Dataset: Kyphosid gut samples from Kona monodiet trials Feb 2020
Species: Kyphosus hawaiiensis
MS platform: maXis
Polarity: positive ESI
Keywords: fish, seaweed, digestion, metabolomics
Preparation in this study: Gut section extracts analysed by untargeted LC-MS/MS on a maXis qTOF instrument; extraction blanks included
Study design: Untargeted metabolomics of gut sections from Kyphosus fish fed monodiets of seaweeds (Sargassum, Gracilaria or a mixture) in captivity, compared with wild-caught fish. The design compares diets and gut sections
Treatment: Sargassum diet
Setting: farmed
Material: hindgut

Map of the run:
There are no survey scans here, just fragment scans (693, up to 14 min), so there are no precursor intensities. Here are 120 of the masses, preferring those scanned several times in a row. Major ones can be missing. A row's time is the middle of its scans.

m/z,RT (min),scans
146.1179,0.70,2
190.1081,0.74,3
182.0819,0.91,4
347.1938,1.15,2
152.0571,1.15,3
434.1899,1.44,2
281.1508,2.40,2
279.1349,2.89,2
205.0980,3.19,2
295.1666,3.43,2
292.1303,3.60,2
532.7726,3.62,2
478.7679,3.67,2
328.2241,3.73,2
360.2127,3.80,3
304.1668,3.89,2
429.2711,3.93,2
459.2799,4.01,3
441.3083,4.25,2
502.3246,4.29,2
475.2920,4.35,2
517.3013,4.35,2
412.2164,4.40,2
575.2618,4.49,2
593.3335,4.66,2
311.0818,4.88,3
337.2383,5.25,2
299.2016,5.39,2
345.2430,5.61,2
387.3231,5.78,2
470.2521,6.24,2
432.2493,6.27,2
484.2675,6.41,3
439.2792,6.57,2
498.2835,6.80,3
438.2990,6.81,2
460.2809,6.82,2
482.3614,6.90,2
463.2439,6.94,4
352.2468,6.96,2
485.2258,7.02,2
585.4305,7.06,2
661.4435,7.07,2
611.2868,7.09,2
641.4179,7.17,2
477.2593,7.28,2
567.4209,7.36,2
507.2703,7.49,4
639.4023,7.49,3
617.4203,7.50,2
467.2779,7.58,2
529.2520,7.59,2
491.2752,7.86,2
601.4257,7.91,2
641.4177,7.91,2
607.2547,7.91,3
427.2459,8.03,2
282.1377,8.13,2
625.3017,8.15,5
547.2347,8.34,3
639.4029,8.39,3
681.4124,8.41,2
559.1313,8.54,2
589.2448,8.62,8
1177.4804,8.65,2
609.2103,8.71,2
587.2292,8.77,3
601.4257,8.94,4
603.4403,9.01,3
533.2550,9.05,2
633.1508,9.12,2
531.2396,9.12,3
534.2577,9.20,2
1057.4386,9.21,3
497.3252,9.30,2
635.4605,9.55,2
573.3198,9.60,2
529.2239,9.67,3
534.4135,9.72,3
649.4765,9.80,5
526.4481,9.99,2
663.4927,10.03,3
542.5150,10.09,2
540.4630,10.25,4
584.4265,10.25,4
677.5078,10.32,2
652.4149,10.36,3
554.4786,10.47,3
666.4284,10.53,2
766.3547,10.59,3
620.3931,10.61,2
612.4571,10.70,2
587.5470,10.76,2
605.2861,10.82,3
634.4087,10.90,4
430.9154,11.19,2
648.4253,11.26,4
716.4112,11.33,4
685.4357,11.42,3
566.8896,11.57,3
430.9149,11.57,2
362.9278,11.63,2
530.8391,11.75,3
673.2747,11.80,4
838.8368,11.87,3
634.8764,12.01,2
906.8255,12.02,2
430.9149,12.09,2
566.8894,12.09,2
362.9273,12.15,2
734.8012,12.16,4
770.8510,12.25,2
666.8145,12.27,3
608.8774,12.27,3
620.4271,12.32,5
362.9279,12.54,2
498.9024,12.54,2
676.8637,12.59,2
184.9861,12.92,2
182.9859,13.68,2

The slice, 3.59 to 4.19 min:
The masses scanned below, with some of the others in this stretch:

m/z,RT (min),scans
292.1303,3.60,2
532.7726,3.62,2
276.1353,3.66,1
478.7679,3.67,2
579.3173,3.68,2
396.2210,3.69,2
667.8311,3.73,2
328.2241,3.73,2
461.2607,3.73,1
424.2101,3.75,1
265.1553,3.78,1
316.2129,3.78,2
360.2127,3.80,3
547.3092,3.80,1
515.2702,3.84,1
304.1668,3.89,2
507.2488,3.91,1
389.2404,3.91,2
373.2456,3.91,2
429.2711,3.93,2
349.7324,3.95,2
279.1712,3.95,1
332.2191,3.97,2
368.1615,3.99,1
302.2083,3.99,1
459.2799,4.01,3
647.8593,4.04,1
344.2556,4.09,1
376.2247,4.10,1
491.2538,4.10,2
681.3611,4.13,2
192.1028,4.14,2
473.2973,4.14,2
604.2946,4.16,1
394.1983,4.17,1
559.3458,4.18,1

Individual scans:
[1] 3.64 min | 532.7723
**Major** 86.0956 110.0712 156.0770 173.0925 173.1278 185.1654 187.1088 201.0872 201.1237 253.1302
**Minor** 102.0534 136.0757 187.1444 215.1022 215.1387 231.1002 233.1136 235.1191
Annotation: By mass alone: 110.0712 C5H8N3+, 86.0956 C5H12N+. Possible markers: 110.0712 (histidine immonium), 86.0956 (leucine or isoleucine immonium).

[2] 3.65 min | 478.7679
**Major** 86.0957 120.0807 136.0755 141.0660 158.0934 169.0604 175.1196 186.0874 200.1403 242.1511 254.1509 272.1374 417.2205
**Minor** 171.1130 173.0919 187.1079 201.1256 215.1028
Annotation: By mass alone: 173.0919 C7H13N2O3+, 171.1130 C8H15N2O2+, 169.0604 C7H9N2O3+, 141.0660 C6H9N2O2+, 120.0807 C8H10N+, 86.0957 C5H12N+. Possible markers: 120.0807 (phenylalanine immonium), 86.0957 (leucine or isoleucine immonium).

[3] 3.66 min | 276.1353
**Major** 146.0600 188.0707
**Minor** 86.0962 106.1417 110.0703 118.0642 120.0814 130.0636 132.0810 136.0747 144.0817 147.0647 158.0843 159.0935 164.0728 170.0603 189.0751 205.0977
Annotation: [M+H]+ of C14H17N3O3; probably Alanyl-tryptophan, CC(N)C(=O)NC(Cc1c[nH]c2ccccc12)C(=O)O or a near isomer. Estimated probability 0.71.
Peak formulas, by exact mass: m/z 86.0962 C5H12N+; m/z 118.0642 C8H8N+; m/z 120.0814 C8H10N+; m/z 132.0810 C9H10N+; m/z 144.0817 C10H10N+; m/z 146.0600 C9H8NO+; m/z 170.0603 C11H8NO+; m/z 188.0707 C11H10NO2+ (C3H8N2O lost); m/z 205.0977 C11H13N2O2+ (C3H5NO lost)

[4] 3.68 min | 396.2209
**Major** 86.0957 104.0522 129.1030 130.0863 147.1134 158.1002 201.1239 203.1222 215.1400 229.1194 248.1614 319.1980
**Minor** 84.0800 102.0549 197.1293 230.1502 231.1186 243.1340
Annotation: By mass alone: 130.0863 C6H12NO2+, 129.1030 C6H13N2O+, 102.0549 C4H8NO2+, 86.0957 C5H12N+, 84.0800 C5H10N+. Possible markers: 86.0957 (leucine or isoleucine immonium), 84.0800 (lysine or pipecolate immonium).

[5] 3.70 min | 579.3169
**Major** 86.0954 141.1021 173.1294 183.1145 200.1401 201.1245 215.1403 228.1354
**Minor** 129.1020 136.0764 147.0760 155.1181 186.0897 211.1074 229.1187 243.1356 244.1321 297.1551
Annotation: By mass alone: 155.1181 C8H15N2O+, 147.0760 C5H11N2O3+, 136.0764 C8H10NO+. Possible markers: 136.0764 (tyrosine immonium).

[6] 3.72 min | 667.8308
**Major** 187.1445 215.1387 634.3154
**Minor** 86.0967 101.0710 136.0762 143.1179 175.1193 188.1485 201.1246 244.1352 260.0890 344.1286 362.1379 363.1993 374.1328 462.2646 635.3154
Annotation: By mass alone: 143.1179 C7H15N2O+, 136.0762 C8H10NO+, 101.0710 C4H9N2O+, 86.0967 C5H12N+.

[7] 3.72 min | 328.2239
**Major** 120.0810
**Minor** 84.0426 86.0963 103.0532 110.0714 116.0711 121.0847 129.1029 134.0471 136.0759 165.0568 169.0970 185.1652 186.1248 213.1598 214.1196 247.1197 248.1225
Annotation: Ion C16H30N3O4+, likely [M+H]+ of C16H29N3O4; structure open. A better scan would help confirm this. Estimated probability 0.92.
Peak formulas, by exact mass: m/z 86.0963 C5H12N+; m/z 110.0714 C5H8N3+; m/z 116.0711 C5H10NO2+; m/z 120.0810 C8H10N+; m/z 129.1029 C6H13N2O+; m/z 134.0471 C7H6N2O+•; m/z 136.0759 C8H10NO+; m/z 185.1652 C10H21N2O+

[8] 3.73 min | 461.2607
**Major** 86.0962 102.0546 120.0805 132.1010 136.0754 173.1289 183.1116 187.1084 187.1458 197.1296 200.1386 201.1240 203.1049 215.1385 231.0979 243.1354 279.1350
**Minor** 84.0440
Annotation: Ion C20H37N4O8+, likely [M+H]+ of C20H36N4O8; structure open. A better scan would help confirm this. Estimated probability 0.83.
Candidates for C20H36N4O8 [M+H]+, with the chance of each: 0.07 CC(C)CC(NC(=O)C(CCC(=O)O)NC(=O)C(NC(=O)C(N)C(C)C)C(C)O)C(=O)O (in silico); 0.05 CCC(C)C(NC(=O)C(CCC(=O)O)NC(=O)C(NC(=O)C(N)C(C)C)C(C)O)C(=O)O (in silico); 0.88 not listed
Peak formulas, by exact mass: m/z 84.0440 C4H6NO+; m/z 86.0962 C5H12N+; m/z 102.0546 C4H8NO2+; m/z 120.0805 C8H10N+; m/z 132.1010 C6H14NO2+; m/z 136.0754 C8H10NO+; m/z 173.1289 C8H17N2O2+; m/z 187.1084 C8H15N2O3+; m/z 200.1386 C9H18N3O2+; m/z 201.1240 C9H17N2O3+; m/z 203.1049 C11H13N3O+•; m/z 215.1385 C10H19N2O3+; m/z 231.0979 C9H15N2O5+; m/z 243.1354 C14H17N3O+•

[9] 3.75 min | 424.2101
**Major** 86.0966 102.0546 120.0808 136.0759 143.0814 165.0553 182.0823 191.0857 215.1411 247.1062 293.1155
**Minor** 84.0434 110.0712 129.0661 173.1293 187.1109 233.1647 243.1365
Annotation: Ion C20H30N3O7+, likely [M+H]+ of C20H29N3O7; structure open. A better scan would help confirm this. Estimated probability 0.83.
Peak formulas, by exact mass: m/z 86.0966 C5H12N+; m/z 102.0546 C4H8NO2+; m/z 110.0712 C5H8N3+; m/z 120.0808 C8H10N+; m/z 129.0661 C5H9N2O2+; m/z 136.0759 C8H10NO+; m/z 143.0814 C6H11N2O2+; m/z 165.0553 C9H9O3+; m/z 173.1293 C8H17N2O2+; m/z 187.1109 C13H15O+; m/z 191.0857 C15H11+; m/z 215.1411 C13H17N3+•; m/z 233.1647 C14H21N2O+; m/z 243.1365 C14H17N3O+•; m/z 293.1155 C17H15N3O2+•

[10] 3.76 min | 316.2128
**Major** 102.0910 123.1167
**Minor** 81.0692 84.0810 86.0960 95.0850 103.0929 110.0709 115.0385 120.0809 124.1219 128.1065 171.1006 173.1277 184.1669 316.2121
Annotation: Ion C16H30NO5+, likely [M+H]+ of C16H29NO5; structure open. Estimated probability 0.89.
Candidates for C16H29NO5 [M+H]+, with the chance of each: 0.11 COC(=O)CCC(=O)OCCN1C(C)(C)CC(O)CC1(C)C; 0.03 CC1(C)CC(OC(=O)CCCC(=O)O)CC(C)(C)N1CCO (in silico); 0.03 COC(=O)CCC(=O)OC1CC(C)(C)N(CCO)C(C)(C)C1 (in silico); 0.83 not listed
Peak formulas, by exact mass: m/z 81.0692 C6H9+; m/z 84.0810 C5H10N+; m/z 86.0960 C5H12N+; m/z 102.0910 C5H12NO+; m/z 115.0385 C5H7O3+; m/z 123.1167 C9H15+; m/z 128.1065 C7H14NO+; m/z 171.1006 C9H15O3+; m/z 316.2121 C16H30NO5+ precursor

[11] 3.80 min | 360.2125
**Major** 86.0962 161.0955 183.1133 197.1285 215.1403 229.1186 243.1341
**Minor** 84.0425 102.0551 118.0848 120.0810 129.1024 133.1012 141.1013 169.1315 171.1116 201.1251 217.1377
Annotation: Ion C16H30N3O6+, likely [M+H]+ of C16H29N3O6; structure open. Estimated probability 0.85.
Peak formulas, by exact mass: m/z 86.0962 C5H12N+; m/z 102.0551 C4H8NO2+; m/z 120.0810 C8H10N+; m/z 129.1024 C6H13N2O+; m/z 133.1012 C10H13+; m/z 141.1013 C7H13N2O+; m/z 161.0955 C11H13O+; m/z 183.1133 C9H15N2O2+; m/z 197.1285 C10H17N2O2+; m/z 229.1186 C10H17N2O4+; m/z 243.1341 C11H19N2O4+

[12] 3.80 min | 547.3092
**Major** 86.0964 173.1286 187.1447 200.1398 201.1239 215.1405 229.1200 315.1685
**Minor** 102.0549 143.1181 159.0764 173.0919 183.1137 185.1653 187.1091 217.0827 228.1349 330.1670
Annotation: By mass alone: 173.1286 C8H17N2O2+, 173.0919 C7H13N2O3+, 159.0764 C6H11N2O3+, 143.1181 C7H15N2O+, 102.0549 C4H8NO2+, 86.0964 C5H12N+. Possible markers: 86.0964 (leucine or isoleucine immonium).

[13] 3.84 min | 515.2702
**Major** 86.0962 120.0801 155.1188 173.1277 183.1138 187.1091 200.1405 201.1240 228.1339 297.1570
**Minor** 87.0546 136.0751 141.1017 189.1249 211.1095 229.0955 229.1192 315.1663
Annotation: By mass alone: 120.0801 C8H10N+, 87.0546 C3H7N2O+, 86.0962 C5H12N+. Possible markers: 120.0801 (phenylalanine immonium), 86.0962 (leucine or isoleucine immonium).

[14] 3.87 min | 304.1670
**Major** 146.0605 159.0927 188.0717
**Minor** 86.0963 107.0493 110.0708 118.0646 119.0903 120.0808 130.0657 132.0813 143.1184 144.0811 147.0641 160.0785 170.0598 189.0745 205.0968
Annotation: Composition C16H22N3O3+; not identified further.

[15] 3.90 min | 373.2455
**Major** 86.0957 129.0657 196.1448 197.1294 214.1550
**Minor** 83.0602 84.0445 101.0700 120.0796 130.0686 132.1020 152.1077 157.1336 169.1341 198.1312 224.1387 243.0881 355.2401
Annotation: Ion C17H33N4O5+, likely [M+H]+ of C17H32N4O5; structure open. Estimated probability 0.98.
Candidates for C17H32N4O5 [M+H]+, with the chance of each: 0.13 Gln-Ile-Leu, CCC(C)C(NC(=O)C(N)CCC(N)=O)C(=O)NC(CC(C)C)C(=O)O; 0.12 Gln-Leu-Leu, CC(C)CC(NC(=O)C(CC(C)C)NC(=O)C(N)CCC(N)=O)C(=O)O; 0.08 Gln-Leu-Ile, CCC(C)C(NC(=O)C(CC(C)C)NC(=O)C(N)CCC(N)=O)C(=O)O; 0.06 Gln-Ile-Ile, CCC(C)C(NC(=O)C(NC(=O)C(N)CCC(N)=O)C(C)CC)C(=O)O; 0.61 not listed
Peak formulas, by exact mass: m/z 83.0602 C4H7N2+; m/z 84.0445 C4H6NO+; m/z 86.0957 C5H12N+; m/z 101.0700 C4H9N2O+; m/z 129.0657 C5H9N2O2+; m/z 132.1020 C6H14NO2+; m/z 152.1077 C9H14NO+; m/z 157.1336 C8H17N2O+; m/z 169.1341 C9H17N2O+; m/z 196.1448 C10H18N3O+; m/z 197.1294 C10H17N2O2+; m/z 214.1550 C10H20N3O2+; m/z 224.1387 C11H18N3O2+

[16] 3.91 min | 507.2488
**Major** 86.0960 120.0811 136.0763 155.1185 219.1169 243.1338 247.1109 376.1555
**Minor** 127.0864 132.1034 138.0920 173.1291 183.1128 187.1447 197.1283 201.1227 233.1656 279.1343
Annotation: By mass alone: 155.1185 C8H15N2O+, 138.0920 C8H12NO+, 136.0763 C8H10NO+, 120.0811 C8H10N+, 86.0960 C5H12N+. Possible markers: 136.0763 (tyrosine immonium), 120.0811 (phenylalanine immonium), 86.0960 (leucine or isoleucine immonium).

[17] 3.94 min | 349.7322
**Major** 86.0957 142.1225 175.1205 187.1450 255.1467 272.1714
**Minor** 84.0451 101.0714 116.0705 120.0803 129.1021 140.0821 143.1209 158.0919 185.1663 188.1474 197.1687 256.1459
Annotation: By mass alone: 120.0803 C8H10N+, 116.0705 C5H10NO2+, 101.0714 C4H9N2O+, 86.0957 C5H12N+, 84.0451 C4H6NO+. Possible markers: 120.0803 (phenylalanine immonium), 86.0957 (leucine or isoleucine immonium), 84.0451 (glutamate or glutamine fragment).

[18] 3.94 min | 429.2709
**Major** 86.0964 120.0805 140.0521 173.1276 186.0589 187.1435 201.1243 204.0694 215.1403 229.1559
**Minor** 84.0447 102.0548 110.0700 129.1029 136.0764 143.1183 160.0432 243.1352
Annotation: Composition C20H37N4O6+; not identified further. A better scan would help confirm this. Estimated probability 0.97.
Peak formulas, by exact mass: m/z 84.0447 C4H6NO+; m/z 86.0964 C5H12N+; m/z 102.0548 C4H8NO2+; m/z 120.0805 C8H10N+; m/z 129.1029 C6H13N2O+; m/z 136.0764 C8H10NO+; m/z 143.1183 C7H15N2O+; m/z 173.1276 C8H17N2O2+; m/z 187.1435 C9H19N2O2+; m/z 201.1243 C9H17N2O3+; m/z 229.1559 C11H21N2O3+; m/z 243.1352 C11H19N2O4+

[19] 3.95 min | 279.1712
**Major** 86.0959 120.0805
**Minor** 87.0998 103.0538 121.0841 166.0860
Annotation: [M+H]+ of C15H22N2O3; a weak lead is H-Phe-Leu-OH, CC(C)CC(NC(=O)C(N)Cc1ccccc1)C(=O)O or something close to it. Estimated probability 0.54. Class: Carboxylic acids and derivatives.
Peak formulas, by exact mass: m/z 86.0959 C5H12N+; m/z 103.0538 C8H7+; m/z 120.0805 C8H10N+

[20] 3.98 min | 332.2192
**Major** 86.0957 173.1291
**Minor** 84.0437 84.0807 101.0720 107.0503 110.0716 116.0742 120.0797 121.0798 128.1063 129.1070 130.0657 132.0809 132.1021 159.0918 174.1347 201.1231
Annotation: Ion C15H30N3O5+, likely [M+H]+ of C15H29N3O5; structure open. Estimated probability 0.94.
Candidates for C15H29N3O5 [M+H]+, with the chance of each: 0.16 Ser-Ile-Ile, CCC(C)C(NC(=O)C(NC(=O)C(N)CO)C(C)CC)C(=O)O; 0.10 Ser-Ile-Leu, CCC(C)C(NC(=O)C(N)CO)C(=O)NC(CC(C)C)C(=O)O; 0.04 Ser-Leu-Leu, CC(C)CC(NC(=O)C(CC(C)C)NC(=O)C(N)CO)C(=O)O; 0.04 Ser-Leu-Ile, CCC(C)C(NC(=O)C(CC(C)C)NC(=O)C(N)CO)C(=O)O; 0.66 not listed
Peak formulas, by exact mass: m/z 84.0807 C5H10N+; m/z 86.0957 C5H12N+; m/z 128.1063 C7H14NO+; m/z 130.0657 C9H8N+; m/z 132.0809 C9H10N+; m/z 132.1021 C6H14NO2+; m/z 159.0918 C10H11N2+; m/z 173.1291 C8H17N2O2+; m/z 201.1231 C9H17N2O3+

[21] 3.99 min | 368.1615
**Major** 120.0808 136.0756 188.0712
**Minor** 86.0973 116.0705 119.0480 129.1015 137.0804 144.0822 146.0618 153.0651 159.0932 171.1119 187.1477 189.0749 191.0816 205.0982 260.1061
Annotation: [M+H]+ of C20H21N3O4; probably YW dipeptide, NC(Cc1ccc(O)cc1)C(=O)NC(Cc1c[nH]c2ccccc12)C(=O)O or a near isomer. Estimated probability 0.72.
Peak formulas, by exact mass: m/z 86.0973 C5H12N+; m/z 116.0705 C5H10NO2+; m/z 120.0808 C8H10N+; m/z 129.1015 C6H13N2O+; m/z 136.0756 C8H10NO+; m/z 153.0651 C7H9N2O2+; m/z 187.1477 C14H19+; m/z 188.0712 C11H10NO2+; m/z 191.0816 C10H11N2O2+; m/z 205.0982 C11H13N2O2+; m/z 260.1061 C18H14NO+

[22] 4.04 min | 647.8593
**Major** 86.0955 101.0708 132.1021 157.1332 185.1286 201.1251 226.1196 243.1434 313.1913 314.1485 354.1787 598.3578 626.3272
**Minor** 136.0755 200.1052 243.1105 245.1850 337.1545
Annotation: By mass alone: 132.1021 C6H14NO2+, 101.0708 C4H9N2O+.

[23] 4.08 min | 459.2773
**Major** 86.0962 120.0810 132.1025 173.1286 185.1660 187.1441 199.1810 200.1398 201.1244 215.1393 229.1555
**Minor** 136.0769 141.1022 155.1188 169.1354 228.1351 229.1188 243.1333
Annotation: By mass alone: 173.1286 C8H17N2O2+, 141.1022 C7H13N2O+, 132.1025 C6H14NO2+, 120.0810 C8H10N+, 86.0962 C5H12N+. Possible markers: 120.0810 (phenylalanine immonium), 86.0962 (leucine or isoleucine immonium).

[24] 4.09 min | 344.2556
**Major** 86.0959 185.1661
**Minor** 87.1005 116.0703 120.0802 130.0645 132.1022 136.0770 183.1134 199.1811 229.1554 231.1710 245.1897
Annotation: [M+H]+ of C17H33N3O4; a weak lead is Leu-Val-Ile, CCC(C)C(NC(=O)C(NC(=O)C(N)CC(C)C)C(C)C)C(=O)O or something close to it. Estimated probability 0.51.
Peak formulas, by exact mass: m/z 86.0959 C5H12N+; m/z 116.0703 C5H10NO2+; m/z 120.0802 C8H10N+; m/z 130.0645 C9H8N+; m/z 183.1134 C9H15N2O2+; m/z 199.1811 C11H23N2O+; m/z 229.1554 C11H21N2O3+; m/z 231.1710 C11H23N2O3+

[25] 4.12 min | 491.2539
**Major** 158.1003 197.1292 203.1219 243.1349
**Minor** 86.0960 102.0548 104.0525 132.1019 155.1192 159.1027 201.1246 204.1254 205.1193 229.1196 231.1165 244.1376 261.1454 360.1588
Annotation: Ion C21H39N4O7S+, likely [M+H]+ of C21H38N4O7S; structure open. Estimated probability 0.98.
Peak formulas, by exact mass: m/z 86.0960 C5H12N+; m/z 102.0548 C4H8NO2+; m/z 104.0525 C4H10NS+; m/z 132.1019 C6H14NO2+; m/z 158.1003 C8H16NS+; m/z 197.1292 C10H17N2O2+; m/z 203.1219 C9H19N2OS+; m/z 243.1349 C11H19N2O4+; m/z 261.1454 C11H21N2O5+; m/z 360.1588 C15H26N3O5S+

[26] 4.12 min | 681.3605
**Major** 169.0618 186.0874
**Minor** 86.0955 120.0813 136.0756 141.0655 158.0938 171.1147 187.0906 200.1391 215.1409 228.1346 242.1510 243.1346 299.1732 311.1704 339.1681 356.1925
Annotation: By mass alone: 141.0655 C6H9N2O2+, 120.0813 C8H10N+.

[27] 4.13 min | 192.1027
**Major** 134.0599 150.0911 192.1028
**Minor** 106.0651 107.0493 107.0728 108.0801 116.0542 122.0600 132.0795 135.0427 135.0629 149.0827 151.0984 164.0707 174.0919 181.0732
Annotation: Composition C11H14NO2+; not identified further. Estimated probability 1.00.
Peak formulas, by exact mass: m/z 106.0651 C7H8N+ (C4H6O2 lost); m/z 107.0493 C7H7O+ (C4H7NO lost); m/z 107.0728 C7H9N+•; m/z 108.0801 C7H10N+ (C4H4O2 lost); m/z 122.0600 C7H8NO+ (C4H6O lost); m/z 134.0599 C8H8NO+ (C3H6O lost); m/z 149.0827 C9H11NO+•; m/z 150.0911 C9H12NO+ (C2H2O lost); m/z 164.0707 C9H10NO2+ (C2H4 lost); m/z 174.0919 C11H12NO+ (H2O lost); m/z 192.1028 C11H14NO2+ precursor

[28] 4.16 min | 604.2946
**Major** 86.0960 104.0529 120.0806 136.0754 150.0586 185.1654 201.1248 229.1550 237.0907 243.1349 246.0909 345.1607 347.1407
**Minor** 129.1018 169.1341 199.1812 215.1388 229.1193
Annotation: By mass alone: 169.1341 C9H17N2O+, 120.0806 C8H10N+, 86.0960 C5H12N+. Possible markers: 120.0806 (phenylalanine immonium), 86.0960 (leucine or isoleucine immonium).

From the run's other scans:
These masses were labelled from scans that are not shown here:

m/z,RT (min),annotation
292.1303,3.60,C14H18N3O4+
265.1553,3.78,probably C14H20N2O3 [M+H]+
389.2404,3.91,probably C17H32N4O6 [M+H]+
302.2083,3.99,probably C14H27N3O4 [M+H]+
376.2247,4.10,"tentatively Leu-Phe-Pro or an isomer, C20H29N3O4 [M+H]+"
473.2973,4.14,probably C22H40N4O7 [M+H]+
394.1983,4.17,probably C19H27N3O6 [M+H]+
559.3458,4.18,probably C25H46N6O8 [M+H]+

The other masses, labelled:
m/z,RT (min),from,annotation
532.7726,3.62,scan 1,unknown
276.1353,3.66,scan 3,"likely Alanyl-tryptophan or an isomer, C14H17N3O3 [M+H]+"
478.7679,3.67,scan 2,unknown
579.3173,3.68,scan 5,unknown
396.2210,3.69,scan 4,unknown
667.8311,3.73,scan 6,unknown
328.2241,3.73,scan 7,probably C16H29N3O4 [M+H]+
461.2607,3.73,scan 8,probably C20H36N4O8 [M+H]+
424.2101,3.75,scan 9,probably C20H29N3O7 [M+H]+
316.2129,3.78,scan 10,probably C16H29NO5 [M+H]+
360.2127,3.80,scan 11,probably C16H29N3O6 [M+H]+
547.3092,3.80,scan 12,unknown
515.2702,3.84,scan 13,unknown
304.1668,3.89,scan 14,probably C16H22N3O3+
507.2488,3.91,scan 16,unknown
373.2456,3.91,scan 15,probably C17H32N4O5 [M+H]+
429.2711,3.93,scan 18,probably C20H37N4O6+
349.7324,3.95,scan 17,unknown
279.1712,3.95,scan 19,"tentatively H-Phe-Leu-OH or an isomer, C15H22N2O3 [M+H]+"
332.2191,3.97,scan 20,probably C15H29N3O5 [M+H]+
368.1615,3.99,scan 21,"likely YW dipeptide or an isomer, C20H21N3O4 [M+H]+"
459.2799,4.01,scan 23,unknown
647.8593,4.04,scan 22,unknown
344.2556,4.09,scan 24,"tentatively Leu-Val-Ile or an isomer, C17H33N3O4 [M+H]+"
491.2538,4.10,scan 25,probably C21H38N4O7S [M+H]+
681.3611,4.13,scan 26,unknown
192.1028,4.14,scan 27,C11H14NO2+
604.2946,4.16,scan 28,unknown